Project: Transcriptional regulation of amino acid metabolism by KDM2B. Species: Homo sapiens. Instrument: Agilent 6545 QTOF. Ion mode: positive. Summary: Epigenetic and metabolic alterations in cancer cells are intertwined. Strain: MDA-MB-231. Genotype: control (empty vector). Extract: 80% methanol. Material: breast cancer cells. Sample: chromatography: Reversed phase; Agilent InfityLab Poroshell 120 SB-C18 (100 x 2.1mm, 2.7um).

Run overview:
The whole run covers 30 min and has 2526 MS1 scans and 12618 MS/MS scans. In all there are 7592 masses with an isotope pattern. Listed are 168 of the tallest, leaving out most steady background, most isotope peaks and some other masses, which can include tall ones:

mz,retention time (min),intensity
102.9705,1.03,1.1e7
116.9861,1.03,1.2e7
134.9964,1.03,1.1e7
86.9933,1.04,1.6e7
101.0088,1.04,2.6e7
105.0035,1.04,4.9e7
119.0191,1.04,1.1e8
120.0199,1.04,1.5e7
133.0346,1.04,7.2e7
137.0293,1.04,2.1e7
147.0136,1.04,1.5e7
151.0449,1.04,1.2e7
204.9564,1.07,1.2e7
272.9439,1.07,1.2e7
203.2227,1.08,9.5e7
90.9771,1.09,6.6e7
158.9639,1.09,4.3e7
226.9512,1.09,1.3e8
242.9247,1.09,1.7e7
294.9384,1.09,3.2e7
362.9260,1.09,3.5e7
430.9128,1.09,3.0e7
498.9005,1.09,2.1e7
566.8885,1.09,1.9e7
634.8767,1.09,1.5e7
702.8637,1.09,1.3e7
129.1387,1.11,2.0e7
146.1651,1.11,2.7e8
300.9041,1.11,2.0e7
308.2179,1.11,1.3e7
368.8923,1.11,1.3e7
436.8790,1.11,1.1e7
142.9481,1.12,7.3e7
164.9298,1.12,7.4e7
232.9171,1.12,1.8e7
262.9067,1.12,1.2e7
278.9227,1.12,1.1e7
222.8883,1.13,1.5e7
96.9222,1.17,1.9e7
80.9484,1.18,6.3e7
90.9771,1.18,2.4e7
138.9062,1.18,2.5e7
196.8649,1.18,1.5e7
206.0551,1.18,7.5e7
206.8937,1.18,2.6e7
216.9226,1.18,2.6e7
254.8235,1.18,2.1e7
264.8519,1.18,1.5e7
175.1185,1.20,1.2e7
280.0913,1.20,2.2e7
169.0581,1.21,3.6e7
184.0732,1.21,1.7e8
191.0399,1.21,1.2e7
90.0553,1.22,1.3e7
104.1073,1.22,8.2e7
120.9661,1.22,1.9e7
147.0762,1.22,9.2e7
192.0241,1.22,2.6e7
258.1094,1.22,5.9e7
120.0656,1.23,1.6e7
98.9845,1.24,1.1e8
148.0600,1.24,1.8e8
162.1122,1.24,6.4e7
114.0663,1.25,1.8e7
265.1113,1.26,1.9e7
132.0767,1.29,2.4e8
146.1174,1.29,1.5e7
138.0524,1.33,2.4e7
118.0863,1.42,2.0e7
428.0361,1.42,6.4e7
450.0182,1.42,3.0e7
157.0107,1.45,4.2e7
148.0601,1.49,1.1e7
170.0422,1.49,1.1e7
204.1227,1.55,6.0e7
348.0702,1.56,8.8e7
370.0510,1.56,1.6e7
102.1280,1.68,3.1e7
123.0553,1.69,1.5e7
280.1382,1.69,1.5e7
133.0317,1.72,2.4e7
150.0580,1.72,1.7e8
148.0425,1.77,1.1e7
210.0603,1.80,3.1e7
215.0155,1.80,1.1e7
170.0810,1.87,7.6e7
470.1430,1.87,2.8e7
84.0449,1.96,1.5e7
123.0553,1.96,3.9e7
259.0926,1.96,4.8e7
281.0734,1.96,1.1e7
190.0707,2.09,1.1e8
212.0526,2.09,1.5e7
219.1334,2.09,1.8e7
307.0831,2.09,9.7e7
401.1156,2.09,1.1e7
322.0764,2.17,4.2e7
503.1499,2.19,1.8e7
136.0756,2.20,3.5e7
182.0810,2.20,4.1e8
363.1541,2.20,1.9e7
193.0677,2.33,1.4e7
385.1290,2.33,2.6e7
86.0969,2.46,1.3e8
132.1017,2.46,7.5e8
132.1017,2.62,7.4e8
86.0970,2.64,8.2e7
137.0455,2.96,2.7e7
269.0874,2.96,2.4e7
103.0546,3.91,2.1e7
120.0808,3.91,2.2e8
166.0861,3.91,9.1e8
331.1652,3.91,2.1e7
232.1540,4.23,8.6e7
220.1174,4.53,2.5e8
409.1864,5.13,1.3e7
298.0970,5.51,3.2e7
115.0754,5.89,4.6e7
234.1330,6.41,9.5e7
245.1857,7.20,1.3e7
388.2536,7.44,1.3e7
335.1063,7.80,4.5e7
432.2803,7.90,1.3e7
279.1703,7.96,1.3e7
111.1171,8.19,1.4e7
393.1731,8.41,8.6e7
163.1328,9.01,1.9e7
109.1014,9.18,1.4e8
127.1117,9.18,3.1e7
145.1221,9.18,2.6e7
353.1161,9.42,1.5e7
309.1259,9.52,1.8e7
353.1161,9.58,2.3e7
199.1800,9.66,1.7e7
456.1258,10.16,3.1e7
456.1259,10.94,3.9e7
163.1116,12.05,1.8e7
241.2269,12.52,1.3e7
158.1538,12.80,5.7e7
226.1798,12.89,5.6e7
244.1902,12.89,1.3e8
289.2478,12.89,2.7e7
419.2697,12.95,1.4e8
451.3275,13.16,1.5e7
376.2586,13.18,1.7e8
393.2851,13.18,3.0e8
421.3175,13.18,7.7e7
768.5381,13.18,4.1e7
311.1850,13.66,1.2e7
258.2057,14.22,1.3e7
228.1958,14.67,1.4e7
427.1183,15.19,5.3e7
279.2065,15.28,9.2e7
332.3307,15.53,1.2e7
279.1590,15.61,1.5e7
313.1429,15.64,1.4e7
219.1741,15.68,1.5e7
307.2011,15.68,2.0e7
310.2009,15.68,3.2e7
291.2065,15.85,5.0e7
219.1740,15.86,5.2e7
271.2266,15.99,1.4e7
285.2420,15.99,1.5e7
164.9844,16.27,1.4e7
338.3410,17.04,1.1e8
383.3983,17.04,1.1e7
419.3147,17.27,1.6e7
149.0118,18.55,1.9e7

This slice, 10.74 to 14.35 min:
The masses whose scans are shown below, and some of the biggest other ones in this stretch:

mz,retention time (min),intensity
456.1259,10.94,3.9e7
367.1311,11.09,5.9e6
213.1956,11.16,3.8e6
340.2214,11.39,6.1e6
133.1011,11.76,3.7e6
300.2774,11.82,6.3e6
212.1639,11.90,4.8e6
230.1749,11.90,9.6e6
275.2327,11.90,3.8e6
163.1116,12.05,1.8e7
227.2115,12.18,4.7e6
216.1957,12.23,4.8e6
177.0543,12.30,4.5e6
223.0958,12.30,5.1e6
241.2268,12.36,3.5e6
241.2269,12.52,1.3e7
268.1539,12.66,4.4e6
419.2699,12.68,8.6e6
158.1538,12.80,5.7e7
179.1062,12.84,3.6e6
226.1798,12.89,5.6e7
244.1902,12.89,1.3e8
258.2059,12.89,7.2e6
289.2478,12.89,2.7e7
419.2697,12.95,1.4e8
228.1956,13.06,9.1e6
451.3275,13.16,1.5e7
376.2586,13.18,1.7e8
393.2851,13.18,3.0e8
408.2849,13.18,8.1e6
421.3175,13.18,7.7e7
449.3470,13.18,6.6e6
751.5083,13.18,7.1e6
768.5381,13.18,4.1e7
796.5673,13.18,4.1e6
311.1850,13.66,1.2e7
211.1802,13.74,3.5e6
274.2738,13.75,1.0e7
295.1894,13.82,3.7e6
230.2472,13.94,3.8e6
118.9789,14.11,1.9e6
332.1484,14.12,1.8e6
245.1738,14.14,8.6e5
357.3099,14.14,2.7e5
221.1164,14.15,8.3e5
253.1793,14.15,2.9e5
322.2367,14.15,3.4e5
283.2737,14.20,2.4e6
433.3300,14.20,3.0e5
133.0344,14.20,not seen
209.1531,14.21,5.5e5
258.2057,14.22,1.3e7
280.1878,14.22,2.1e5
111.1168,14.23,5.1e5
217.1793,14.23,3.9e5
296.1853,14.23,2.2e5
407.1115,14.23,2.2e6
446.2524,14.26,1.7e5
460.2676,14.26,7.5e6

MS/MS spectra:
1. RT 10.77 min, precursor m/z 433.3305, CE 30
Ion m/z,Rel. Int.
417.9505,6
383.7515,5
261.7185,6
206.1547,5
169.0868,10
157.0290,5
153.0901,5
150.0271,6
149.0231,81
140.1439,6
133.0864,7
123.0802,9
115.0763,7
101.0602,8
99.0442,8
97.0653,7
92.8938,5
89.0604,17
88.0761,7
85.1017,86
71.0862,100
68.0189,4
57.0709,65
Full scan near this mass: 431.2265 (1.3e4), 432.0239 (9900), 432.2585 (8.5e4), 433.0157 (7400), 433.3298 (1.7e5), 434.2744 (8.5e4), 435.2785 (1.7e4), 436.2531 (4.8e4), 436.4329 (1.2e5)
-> C27H45O4+; most likely C27H44O4 as [M+H]+. No structure assigned.
Ranked candidates for C27H44O4 [M+H]+: CC(C)CCCCCCCOC(=O)c1ccccc1C(=O)OCCCCCCC(C)C: 0.14 | 2-O-decyl 1-O-nonyl benzene-1,2-dicarboxylate, CCCCCCCCCCOC(=O)c1ccccc1C(=O)OCCCCCCCCC: 0.09 | none of these: 0.77
Annotated peaks: 57.0709 C4H9+ | 71.0862 C5H11+ | 85.1017 C6H13+ | 97.0653 C6H9O+ | 99.0442 C5H7O2+ | 101.0602 C5H9O2+ | 115.0763 C6H11O2+ | 123.0802 C8H11O+ | 149.0231 C8H5O3+ | 169.0868 C9H13O3+

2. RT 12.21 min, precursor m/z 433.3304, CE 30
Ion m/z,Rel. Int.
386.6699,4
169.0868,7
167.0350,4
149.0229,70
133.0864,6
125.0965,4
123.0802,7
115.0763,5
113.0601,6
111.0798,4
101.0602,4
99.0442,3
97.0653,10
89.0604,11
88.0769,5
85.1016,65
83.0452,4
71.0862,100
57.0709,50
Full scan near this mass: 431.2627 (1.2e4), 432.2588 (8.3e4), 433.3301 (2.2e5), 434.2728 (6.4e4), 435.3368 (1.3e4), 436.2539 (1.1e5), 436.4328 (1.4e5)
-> C27H45O4+; most likely C27H44O4 as [M+H]+. No structure assigned. Likely class: Benzene and substituted derivatives.
Ranked candidates for C27H44O4 [M+H]+: CC(C)CCCCCCCOC(=O)c1ccccc1C(=O)OCCCCCCC(C)C: 0.14 | 2-O-decyl 1-O-nonyl benzene-1,2-dicarboxylate, CCCCCCCCCCOC(=O)c1ccccc1C(=O)OCCCCCCCCC: 0.09 | none of these: 0.77
Annotated peaks: 57.0709 C4H9+ | 71.0862 C5H11+ | 85.1016 C6H13+ | 97.0653 C6H9O+ | 113.0601 C6H9O2+ | 115.0763 C6H11O2+ | 123.0802 C8H11O+ | 149.0229 C8H5O3+ | 167.0350 C8H7O4+ | 169.0868 C9H13O3+

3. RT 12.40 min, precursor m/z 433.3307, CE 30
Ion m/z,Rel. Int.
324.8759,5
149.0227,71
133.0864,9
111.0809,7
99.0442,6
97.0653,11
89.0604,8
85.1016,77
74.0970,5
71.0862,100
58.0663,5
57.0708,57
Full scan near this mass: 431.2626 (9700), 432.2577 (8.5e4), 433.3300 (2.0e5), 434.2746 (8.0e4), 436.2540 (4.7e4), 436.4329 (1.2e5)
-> C27H45O4+; most likely C27H44O4 as [M+H]+. No structure assigned. Likely class: Benzene and substituted derivatives.
Ranked candidates for C27H44O4 [M+H]+: CC(C)CCCCCCCOC(=O)c1ccccc1C(=O)OCCCCCCC(C)C: 0.14 | 2-O-decyl 1-O-nonyl benzene-1,2-dicarboxylate, CCCCCCCCCCOC(=O)c1ccccc1C(=O)OCCCCCCCCC: 0.09 | none of these: 0.77
Annotated peaks: 57.0708 C4H9+ | 71.0862 C5H11+ | 85.1016 C6H13+ | 97.0653 C6H9O+ | 99.0442 C5H7O2+ | 111.0809 C7H11O+

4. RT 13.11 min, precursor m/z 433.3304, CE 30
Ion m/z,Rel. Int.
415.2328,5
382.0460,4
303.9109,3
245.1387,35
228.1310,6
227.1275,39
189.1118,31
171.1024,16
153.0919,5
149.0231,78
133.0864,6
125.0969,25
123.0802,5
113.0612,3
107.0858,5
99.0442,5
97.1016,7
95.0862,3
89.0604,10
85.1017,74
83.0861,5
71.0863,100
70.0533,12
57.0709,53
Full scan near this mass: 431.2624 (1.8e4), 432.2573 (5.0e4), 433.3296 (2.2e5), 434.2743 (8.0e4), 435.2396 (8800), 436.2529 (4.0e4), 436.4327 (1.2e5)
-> [M+H]+ of C27H44O4; a weak lead is CCCCCCCCCCOC(=O)c1ccccc1C(=O)OCCC(C)CC(C)(C)C or something close to it. Likely class: Benzene and substituted derivatives.
Annotated peaks: 57.0709 C4H9+ | 71.0863 C5H11+ | 83.0861 C6H11+ | 85.1017 C6H13+ | 97.1016 C7H13+ | 99.0442 C5H7O2+ | 107.0858 C8H11+ | 123.0802 C8H11O+ | 125.0969 C8H13O+ | 149.0231 C8H5O3+ | 153.0919 C9H13O2+ | 171.1024 C9H15O3+

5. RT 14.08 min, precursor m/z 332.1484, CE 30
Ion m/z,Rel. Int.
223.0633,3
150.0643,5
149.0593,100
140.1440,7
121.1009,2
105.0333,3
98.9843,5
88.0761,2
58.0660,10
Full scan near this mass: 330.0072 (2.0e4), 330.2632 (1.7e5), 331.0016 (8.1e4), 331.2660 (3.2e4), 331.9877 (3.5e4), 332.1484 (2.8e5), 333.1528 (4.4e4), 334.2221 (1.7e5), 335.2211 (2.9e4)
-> C18H18O5, seen as [M+NH4]+; assigned to Diethylene glycol dibenzoate, O=C(OCCOCCOC(=O)c1ccccc1)c1ccccc1. Likely class: Benzene and substituted derivatives.
Ranked candidates for C18H18O5 [M+NH4]+: Diethylene glycol dibenzoate, O=C(OCCOCCOC(=O)c1ccccc1)c1ccccc1: 0.94 | none of these: 0.06
Annotated peaks: 149.0593 C9H9O2+ (*CCOC(=O)c1ccccc1)

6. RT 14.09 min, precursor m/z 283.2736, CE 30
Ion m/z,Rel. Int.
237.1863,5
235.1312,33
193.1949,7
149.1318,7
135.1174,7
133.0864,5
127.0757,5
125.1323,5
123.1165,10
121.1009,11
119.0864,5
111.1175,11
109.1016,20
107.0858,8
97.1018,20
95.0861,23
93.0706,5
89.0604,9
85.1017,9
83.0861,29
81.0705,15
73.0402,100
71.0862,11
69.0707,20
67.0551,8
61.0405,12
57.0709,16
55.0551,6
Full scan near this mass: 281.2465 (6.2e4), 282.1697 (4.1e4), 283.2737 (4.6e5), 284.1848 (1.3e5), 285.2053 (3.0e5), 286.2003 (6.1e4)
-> C17H35N2O+; most likely C17H34N2O as [M+H]+. No structure assigned.
Ranked candidates for C17H34N2O [M+H]+: [(Z)-hexadec-7-enyl]urea, CCCCCCCCC=CCCCCCCNC(N)=O: 0.46 | none of these: 0.54
Annotated peaks: 55.0551 C4H7+ | 57.0709 C4H9+ | 67.0551 C5H7+ | 69.0707 C5H9+ | 71.0862 C5H11+ | 73.0402 C2H5N2O+ | 81.0705 C6H9+ | 83.0861 C6H11+ | 85.1017 C6H13+ | 93.0706 C7H9+ | 95.0861 C7H11+ | 97.1018 C7H13+ | 107.0858 C8H11+ | 109.1016 C8H13+ | 111.1175 C8H15+ | 119.0864 C9H11+ | 121.1009 C9H13+ | 123.1165 C9H15+ | 125.1323 C9H17+ | 135.1174 C10H15+ | 193.1949 C14H25+

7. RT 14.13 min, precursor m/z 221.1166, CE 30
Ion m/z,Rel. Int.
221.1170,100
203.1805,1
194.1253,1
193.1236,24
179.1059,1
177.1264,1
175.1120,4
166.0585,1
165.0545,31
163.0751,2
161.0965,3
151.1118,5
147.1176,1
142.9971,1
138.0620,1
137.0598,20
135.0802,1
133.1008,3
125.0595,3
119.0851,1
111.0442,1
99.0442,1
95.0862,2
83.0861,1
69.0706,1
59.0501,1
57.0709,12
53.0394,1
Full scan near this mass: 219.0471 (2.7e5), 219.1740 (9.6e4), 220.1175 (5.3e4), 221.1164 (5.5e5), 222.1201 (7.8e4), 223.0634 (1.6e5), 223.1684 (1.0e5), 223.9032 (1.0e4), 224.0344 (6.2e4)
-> Composition C13H17O3+; not identified further.
Annotated peaks: 57.0709 C4H9+ | 69.0706 C5H9+ | 95.0862 C7H11+ | 111.0442 C6H7O2+ | 125.0595 C7H9O2+ | 133.1008 C10H13+ | 137.0598 C8H9O2+ | 151.1118 C10H15O+ | 161.0965 C11H13O+ | 163.0751 C10H11O2+ | 165.0545 C9H9O3+ | 175.1120 C12H15O+ | 193.1236 C12H17O2+ | 221.1170 C13H17O3+ precursor

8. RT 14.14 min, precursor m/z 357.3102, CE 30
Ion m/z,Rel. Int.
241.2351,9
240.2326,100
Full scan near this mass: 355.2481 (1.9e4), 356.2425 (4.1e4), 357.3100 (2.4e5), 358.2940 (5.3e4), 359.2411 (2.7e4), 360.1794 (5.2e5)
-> Composition C20H41N2O3+; not identified further.
Annotated peaks: 240.2326 C15H30NO+

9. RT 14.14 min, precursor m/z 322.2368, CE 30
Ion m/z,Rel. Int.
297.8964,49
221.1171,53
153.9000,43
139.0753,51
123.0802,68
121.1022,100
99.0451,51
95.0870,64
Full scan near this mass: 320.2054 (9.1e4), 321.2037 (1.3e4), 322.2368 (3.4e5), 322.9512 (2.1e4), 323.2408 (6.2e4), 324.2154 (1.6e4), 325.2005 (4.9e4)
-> Composition C19H32NO3+; not identified further.
Ranked candidates: C=C1CCC2OC2(C)CCC2C1CC2(C)C(=O)CCC(C)=O as [M+NH4]+: 0.17 | CC12CCC(O)CC1CCC1C2CCC2(C)C1CCC2[N+](=O)[O-] as [M+H]+: 0.04 | none of these: 0.79
Annotated peaks: 99.0451 C5H7O2+ | 121.1022 C9H13+ | 123.0802 C8H11O+ | 139.0753 C8H11O2+ | 221.1171 C13H17O3+

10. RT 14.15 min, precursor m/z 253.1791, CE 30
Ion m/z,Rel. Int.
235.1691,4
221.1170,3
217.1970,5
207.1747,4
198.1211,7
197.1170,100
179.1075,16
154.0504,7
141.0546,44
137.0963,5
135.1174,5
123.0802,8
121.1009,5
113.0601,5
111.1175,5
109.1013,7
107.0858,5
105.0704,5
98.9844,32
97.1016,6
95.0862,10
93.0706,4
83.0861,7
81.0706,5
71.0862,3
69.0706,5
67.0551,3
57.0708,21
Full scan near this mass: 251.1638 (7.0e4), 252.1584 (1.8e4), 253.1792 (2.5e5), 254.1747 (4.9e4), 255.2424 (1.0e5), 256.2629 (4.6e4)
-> C15H25O3+; most likely C15H24O3 as [M+H]+. No structure assigned.
Annotated peaks: 57.0708 C4H9+ | 69.0706 C5H9+ | 81.0706 C6H9+ | 83.0861 C6H11+ | 93.0706 C7H9+ | 95.0862 C7H11+ | 97.1016 C7H13+ | 105.0704 C8H9+ | 107.0858 C8H11+ | 109.1013 C8H13+ | 111.1175 C8H15+ | 113.0601 C6H9O2+ | 121.1009 C9H13+ | 123.0802 C8H11O+ | 135.1174 C10H15+ | 137.0963 C9H13O+ | 141.0546 C7H9O3+ | 179.1075 C11H15O2+ | 197.1170 C11H17O3+ | 207.1747 C14H23O+ | 235.1691 C15H23O2+

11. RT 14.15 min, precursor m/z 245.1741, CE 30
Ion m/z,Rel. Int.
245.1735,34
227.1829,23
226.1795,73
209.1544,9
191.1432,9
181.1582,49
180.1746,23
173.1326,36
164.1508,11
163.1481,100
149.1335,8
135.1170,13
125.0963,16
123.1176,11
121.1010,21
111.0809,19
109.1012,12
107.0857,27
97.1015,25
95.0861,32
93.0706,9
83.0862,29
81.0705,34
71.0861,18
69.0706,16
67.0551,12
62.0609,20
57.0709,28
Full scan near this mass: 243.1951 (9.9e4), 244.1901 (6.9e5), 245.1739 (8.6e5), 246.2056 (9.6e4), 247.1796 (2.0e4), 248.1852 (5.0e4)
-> C13H25O4+; most likely C13H24O4 as [M+H]+. No structure assigned.
Ranked candidates for C13H24O4 [M+H]+: Brassylic acid, O=C(O)CCCCCCCCCCCC(=O)O: 0.12 | 12-methoxy-12-oxododecanoic acid, COC(=O)CCCCCCCCCCC(=O)O: 0.03 | none of these: 0.85
Annotated peaks: 57.0709 C4H9+ | 67.0551 C5H7+ | 69.0706 C5H9+ | 71.0861 C5H11+ | 81.0705 C6H9+ | 83.0862 C6H11+ | 93.0706 C7H9+ | 95.0861 C7H11+ | 97.1015 C7H13+ | 107.0857 C8H11+ | 109.1012 C8H13+ | 111.0809 C7H11O+ | 121.1010 C9H13+ | 123.1176 C9H15+ | 125.0963 C8H13O+ | 135.1170 C10H15+ | 149.1335 C11H17+ | 163.1481 C12H19+ | 173.1326 C13H17+ | 191.1432 C13H19O+ | 209.1544 C13H21O2+ | 245.1735 C13H25O4+ precursor

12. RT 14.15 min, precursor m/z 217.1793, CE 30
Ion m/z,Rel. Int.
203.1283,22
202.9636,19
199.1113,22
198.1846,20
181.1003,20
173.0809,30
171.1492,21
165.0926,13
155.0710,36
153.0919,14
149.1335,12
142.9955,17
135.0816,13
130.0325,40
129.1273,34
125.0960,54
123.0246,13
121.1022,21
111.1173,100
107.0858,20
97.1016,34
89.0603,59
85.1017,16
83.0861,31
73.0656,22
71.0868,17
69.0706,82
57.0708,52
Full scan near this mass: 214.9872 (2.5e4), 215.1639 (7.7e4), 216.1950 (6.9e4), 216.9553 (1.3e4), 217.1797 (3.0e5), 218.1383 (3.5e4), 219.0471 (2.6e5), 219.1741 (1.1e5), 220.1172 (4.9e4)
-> C12H25O3+; most likely C12H24O3 as [M+H]+. No structure assigned.
Annotated peaks: 57.0708 C4H9+ | 69.0706 C5H9+ | 71.0868 C5H11+ | 73.0656 C4H9O+ | 83.0861 C6H11+ | 85.1017 C6H13+ | 97.1016 C7H13+ | 107.0858 C8H11+ | 111.1173 C8H15+ | 121.1022 C9H13+ | 129.1273 C8H17O+ | 149.1335 C11H17+

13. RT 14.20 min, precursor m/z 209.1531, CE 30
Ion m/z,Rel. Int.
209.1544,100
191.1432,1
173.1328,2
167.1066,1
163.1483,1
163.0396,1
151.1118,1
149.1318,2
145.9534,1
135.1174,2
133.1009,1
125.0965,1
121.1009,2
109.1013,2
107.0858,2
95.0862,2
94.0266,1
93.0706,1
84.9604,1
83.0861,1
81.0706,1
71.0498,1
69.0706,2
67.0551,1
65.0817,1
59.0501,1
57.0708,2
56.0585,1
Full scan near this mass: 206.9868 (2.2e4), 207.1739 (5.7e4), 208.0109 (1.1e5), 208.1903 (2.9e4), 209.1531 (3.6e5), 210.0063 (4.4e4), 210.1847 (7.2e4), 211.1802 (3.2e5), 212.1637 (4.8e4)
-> Composition C13H21O2+; not identified further.
Annotated peaks: 57.0708 C4H9+ | 59.0501 C3H7O+ | 67.0551 C5H7+ | 69.0706 C5H9+ | 71.0498 C4H7O+ | 81.0706 C6H9+ | 83.0861 C6H11+ | 93.0706 C7H9+ | 95.0862 C7H11+ | 107.0858 C8H11+ | 109.1013 C8H13+ | 121.1009 C9H13+ | 125.0965 C8H13O+ | 133.1009 C10H13+ | 135.1174 C10H15+ | 151.1118 C10H15O+ | 163.1483 C12H19+ | 167.1066 C10H15O2+ | 173.1328 C13H17+ | 191.1432 C13H19O+ | 209.1544 C13H21O2+ precursor

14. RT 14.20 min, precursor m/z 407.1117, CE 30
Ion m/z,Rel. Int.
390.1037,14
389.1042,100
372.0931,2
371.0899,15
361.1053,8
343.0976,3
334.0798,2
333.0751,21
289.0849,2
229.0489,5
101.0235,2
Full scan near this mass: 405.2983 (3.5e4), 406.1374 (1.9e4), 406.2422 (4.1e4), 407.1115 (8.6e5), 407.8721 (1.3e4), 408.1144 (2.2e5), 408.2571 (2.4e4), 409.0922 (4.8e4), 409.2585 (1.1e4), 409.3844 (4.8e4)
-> C23H19O7+; most likely C23H18O7 as [M+H]+. No structure assigned. Likely class: Benzene and substituted derivatives.
Ranked candidates for C23H18O7 [M+H]+: O=C(O)CCC(=O)c1ccc(Oc2ccc(Oc3ccc(C(=O)O)cc3)cc2)cc1 (in silico): 0.19 | none of these: 0.81
Annotated peaks: 389.1042 C23H17O6+

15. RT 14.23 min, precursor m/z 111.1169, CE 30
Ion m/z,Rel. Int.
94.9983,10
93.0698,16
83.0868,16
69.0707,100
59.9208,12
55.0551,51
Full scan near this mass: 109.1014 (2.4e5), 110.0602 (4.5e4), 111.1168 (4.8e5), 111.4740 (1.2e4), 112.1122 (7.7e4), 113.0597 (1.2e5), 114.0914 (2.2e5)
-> Composition C8H15+; not identified further.
Annotated peaks: 55.0551 C4H7+ | 69.0707 C5H9+ | 83.0868 C6H11+

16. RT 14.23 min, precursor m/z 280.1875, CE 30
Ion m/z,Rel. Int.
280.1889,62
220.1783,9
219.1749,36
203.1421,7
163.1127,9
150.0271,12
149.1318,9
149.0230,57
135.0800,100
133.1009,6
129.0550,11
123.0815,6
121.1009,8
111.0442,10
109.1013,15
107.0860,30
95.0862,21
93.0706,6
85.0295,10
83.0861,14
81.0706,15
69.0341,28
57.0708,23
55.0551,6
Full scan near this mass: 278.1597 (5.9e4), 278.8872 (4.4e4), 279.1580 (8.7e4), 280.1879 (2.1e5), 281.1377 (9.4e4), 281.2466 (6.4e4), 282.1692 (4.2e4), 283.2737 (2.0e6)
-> C14H27NNaO3+; most likely C14H27NO3 as [M+Na]+. No structure assigned. Likely class: Fatty Acyls. This ion alone may not settle the call.
Annotated peaks: 55.0551 C4H7+ | 57.0708 C4H9+ | 69.0341 C4H5O+ | 81.0706 C6H9+ | 83.0861 C6H11+ | 85.0295 C4H5O2+ | 93.0706 C7H9+ | 95.0862 C7H11+ | 107.0860 C8H11+ | 109.1013 C8H13+ | 111.0442 C6H7O2+ | 121.1009 C9H13+ | 123.0815 C8H11O+ | 129.0550 C6H9O3+ | 133.1009 C10H13+ | 135.0800 C9H11O+ | 163.1127 C11H15O+ | 203.1421 C12H20NaO+ | 280.1889 C14H27NNaO3+ precursor

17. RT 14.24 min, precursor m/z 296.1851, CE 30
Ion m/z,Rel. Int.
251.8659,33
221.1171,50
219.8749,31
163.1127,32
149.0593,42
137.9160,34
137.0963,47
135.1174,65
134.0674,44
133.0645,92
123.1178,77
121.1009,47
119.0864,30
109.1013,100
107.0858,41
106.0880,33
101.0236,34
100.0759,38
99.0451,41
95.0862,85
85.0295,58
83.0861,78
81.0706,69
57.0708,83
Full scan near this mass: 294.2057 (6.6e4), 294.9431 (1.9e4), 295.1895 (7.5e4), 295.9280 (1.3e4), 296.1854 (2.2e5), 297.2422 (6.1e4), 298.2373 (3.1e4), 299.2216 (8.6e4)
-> Composition C16H26NO4+; not identified further.
Annotated peaks: 57.0708 C4H9+ | 81.0706 C6H9+ | 83.0861 C6H11+ | 85.0295 C4H5O2+ | 95.0862 C7H11+ | 99.0451 C5H7O2+ | 101.0236 C4H5O3+ | 107.0858 C8H11+ | 109.1013 C8H13+ | 119.0864 C9H11+ | 121.1009 C9H13+ | 123.1178 C9H15+ | 133.0645 C9H9O+ | 135.1174 C10H15+ | 137.0963 C9H13O+ | 149.0593 C9H9O2+ | 163.1127 C11H15O+ | 221.1171 C13H17O3+

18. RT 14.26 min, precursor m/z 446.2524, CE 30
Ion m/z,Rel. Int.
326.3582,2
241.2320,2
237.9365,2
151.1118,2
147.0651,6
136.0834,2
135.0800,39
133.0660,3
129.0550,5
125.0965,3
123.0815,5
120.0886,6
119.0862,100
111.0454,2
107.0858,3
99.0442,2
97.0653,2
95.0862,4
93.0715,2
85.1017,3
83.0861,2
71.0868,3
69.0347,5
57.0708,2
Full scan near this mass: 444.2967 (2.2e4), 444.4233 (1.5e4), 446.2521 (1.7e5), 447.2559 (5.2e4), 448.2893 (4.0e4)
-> C25H36NO6+; most likely C25H32O6 as [M+NH4]+. No structure assigned.
Ranked candidates for C25H32O6 [M+NH4]+: Cc1ccc(C2OC(C(O)CO)C3OC(c4ccc(C)c(C)c4)OC(C)C3O2)cc1C: 0.13 | Cc1ccc(C2OC3COC(c4ccc(C(C)C)cc4)OC3C(C(O)CO)O2)cc1C: 0.09 | Cc1ccc(C2OCC3OC(c4ccc(C(C)C)cc4)OC(C(O)CO)C3O2)cc1C: 0.05 | none of these: 0.73
Annotated peaks: 69.0347 C4H5O+ | 95.0862 C7H11+ | 119.0862 C9H11+ | 123.0815 C8H11O+ | 129.0550 C6H9O3+ | 135.0800 C9H11O+ | 147.0651 C6H11O4+

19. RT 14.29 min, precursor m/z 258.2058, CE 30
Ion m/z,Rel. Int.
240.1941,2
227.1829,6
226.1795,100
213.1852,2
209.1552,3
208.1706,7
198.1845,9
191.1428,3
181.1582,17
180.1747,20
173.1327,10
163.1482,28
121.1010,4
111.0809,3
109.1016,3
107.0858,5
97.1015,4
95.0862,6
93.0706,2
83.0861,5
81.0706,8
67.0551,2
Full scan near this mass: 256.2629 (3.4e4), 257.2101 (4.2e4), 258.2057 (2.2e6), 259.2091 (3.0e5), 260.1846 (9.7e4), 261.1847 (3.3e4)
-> Comes out with scan 16, and together they fit one molecule, C14H27NO3, as [M+Na]+ there and [M+H]+ here. The ion is then C14H28NO3+.

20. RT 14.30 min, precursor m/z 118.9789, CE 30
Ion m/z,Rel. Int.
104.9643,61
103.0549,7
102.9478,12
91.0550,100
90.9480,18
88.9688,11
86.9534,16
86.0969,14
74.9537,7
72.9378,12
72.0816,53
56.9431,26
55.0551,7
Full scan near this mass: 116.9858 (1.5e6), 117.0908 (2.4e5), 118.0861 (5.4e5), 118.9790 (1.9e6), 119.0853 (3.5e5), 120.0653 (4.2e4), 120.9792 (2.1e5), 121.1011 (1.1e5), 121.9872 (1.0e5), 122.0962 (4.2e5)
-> Reads as inorganic or metal-containing ion. A better scan would help confirm this.

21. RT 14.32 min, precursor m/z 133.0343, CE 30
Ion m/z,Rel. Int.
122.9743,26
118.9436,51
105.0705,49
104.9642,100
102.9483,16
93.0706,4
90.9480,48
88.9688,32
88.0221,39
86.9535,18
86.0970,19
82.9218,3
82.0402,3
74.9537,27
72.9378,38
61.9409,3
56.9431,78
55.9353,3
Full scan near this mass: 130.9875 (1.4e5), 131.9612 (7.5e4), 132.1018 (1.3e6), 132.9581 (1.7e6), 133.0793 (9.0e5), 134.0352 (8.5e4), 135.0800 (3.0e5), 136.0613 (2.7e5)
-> Reads as inorganic or metal-containing ion.

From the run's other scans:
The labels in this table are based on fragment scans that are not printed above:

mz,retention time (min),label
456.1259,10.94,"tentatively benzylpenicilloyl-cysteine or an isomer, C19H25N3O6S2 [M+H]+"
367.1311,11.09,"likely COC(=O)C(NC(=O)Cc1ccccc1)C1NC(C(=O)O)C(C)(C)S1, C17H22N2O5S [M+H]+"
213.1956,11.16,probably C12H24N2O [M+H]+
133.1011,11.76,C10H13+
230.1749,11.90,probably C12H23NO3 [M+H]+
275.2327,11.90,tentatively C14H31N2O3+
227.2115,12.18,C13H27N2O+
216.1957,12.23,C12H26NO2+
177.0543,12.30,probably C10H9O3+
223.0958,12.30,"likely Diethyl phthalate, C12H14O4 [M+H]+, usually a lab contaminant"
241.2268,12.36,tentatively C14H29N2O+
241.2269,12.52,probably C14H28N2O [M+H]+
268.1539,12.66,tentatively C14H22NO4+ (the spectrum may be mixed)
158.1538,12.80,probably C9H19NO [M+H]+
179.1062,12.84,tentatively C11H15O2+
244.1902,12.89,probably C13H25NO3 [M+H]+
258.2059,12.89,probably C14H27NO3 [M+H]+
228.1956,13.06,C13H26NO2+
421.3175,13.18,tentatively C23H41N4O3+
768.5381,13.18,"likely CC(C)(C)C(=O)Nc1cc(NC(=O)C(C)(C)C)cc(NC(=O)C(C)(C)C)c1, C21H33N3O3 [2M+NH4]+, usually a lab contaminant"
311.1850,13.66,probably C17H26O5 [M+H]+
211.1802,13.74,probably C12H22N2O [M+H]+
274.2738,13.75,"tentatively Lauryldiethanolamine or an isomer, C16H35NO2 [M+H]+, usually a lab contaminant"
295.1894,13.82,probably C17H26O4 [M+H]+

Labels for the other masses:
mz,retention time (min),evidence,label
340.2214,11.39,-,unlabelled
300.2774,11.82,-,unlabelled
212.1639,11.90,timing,probably [M+H-H2O]+ of the molecule that gives 230.1749 (C12H23NO3)
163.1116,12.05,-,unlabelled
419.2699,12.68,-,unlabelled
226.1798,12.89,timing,probably [M+H-H2O]+ of the molecule that gives 244.1902 (C13H25NO3)
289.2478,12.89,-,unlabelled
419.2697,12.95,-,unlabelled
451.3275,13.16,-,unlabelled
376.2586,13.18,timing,"probably [M+H]+ of the molecule that gives 768.5381 (C21H33N3O3), usually a lab contaminant"
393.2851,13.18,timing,"probably [M+NH4]+ of the molecule that gives 768.5381 (C21H33N3O3), usually a lab contaminant"
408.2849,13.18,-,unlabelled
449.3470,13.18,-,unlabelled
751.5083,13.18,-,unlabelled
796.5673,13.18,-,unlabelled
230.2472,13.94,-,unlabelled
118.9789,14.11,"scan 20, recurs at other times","probably an inorganic or metal-containing ion (perhaps background, or a peak's tail)"
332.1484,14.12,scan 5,"Diethylene glycol dibenzoate, C18H18O5 [M+NH4]+, usually a lab contaminant"
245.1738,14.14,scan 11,probably C13H24O4 [M+H]+
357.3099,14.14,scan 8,C20H41N2O3+
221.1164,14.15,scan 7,C13H17O3+
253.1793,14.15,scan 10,probably C15H24O3 [M+H]+
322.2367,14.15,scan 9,C19H32NO3+
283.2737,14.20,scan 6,probably C17H34N2O [M+H]+
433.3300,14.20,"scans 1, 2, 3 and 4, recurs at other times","tentatively CCCCCCCCCCOC(=O)c1ccccc1C(=O)OCCC(C)CC(C)(C)C or an isomer, C27H44O4 [M+H]+, usually a lab contaminant (perhaps background, or a peak's tail)"
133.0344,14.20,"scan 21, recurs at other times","probably an inorganic or metal-containing ion (not in the survey scan, so doubtful) (perhaps background, or a peak's tail)"
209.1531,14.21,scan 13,C13H21O2+
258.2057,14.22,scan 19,probably C14H27NO3 [M+H]+
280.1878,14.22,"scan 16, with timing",probably [M+Na]+ of the molecule that gives 258.2057 (C14H27NO3)
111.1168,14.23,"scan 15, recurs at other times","C8H15+ (perhaps background, or a peak's tail)"
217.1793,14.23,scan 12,probably C12H24O3 [M+H]+
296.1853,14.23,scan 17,C16H26NO4+
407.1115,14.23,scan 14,probably C23H18O7 [M+H]+
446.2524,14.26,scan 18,probably C25H32O6 [M+NH4]+
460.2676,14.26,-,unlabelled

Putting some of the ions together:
- At 11.90 min, 2 masses probably come from one molecule, C12H23NO3: 230.1749 [M+H]+ and 212.1639 [M+H-H2O]+.
- At 12.89 min, 2 masses probably come from one molecule, C13H25NO3: 244.1902 [M+H]+ and 226.1798 [M+H-H2O]+.
- At 13.18 min, 3 masses probably come from one molecule, likely CC(C)(C)C(=O)Nc1cc(NC(=O)C(C)(C)C)cc(NC(=O)C(C)(C)C)c1 (C21H33N3O3), usually a lab contaminant: 768.5381 [2M+NH4]+, 376.2586 [M+H]+ and 393.2851 [M+NH4]+.
- At 14.22 min, 2 masses probably come from one molecule, C14H27NO3: 258.2057 [M+H]+ and 280.1878 [M+Na]+.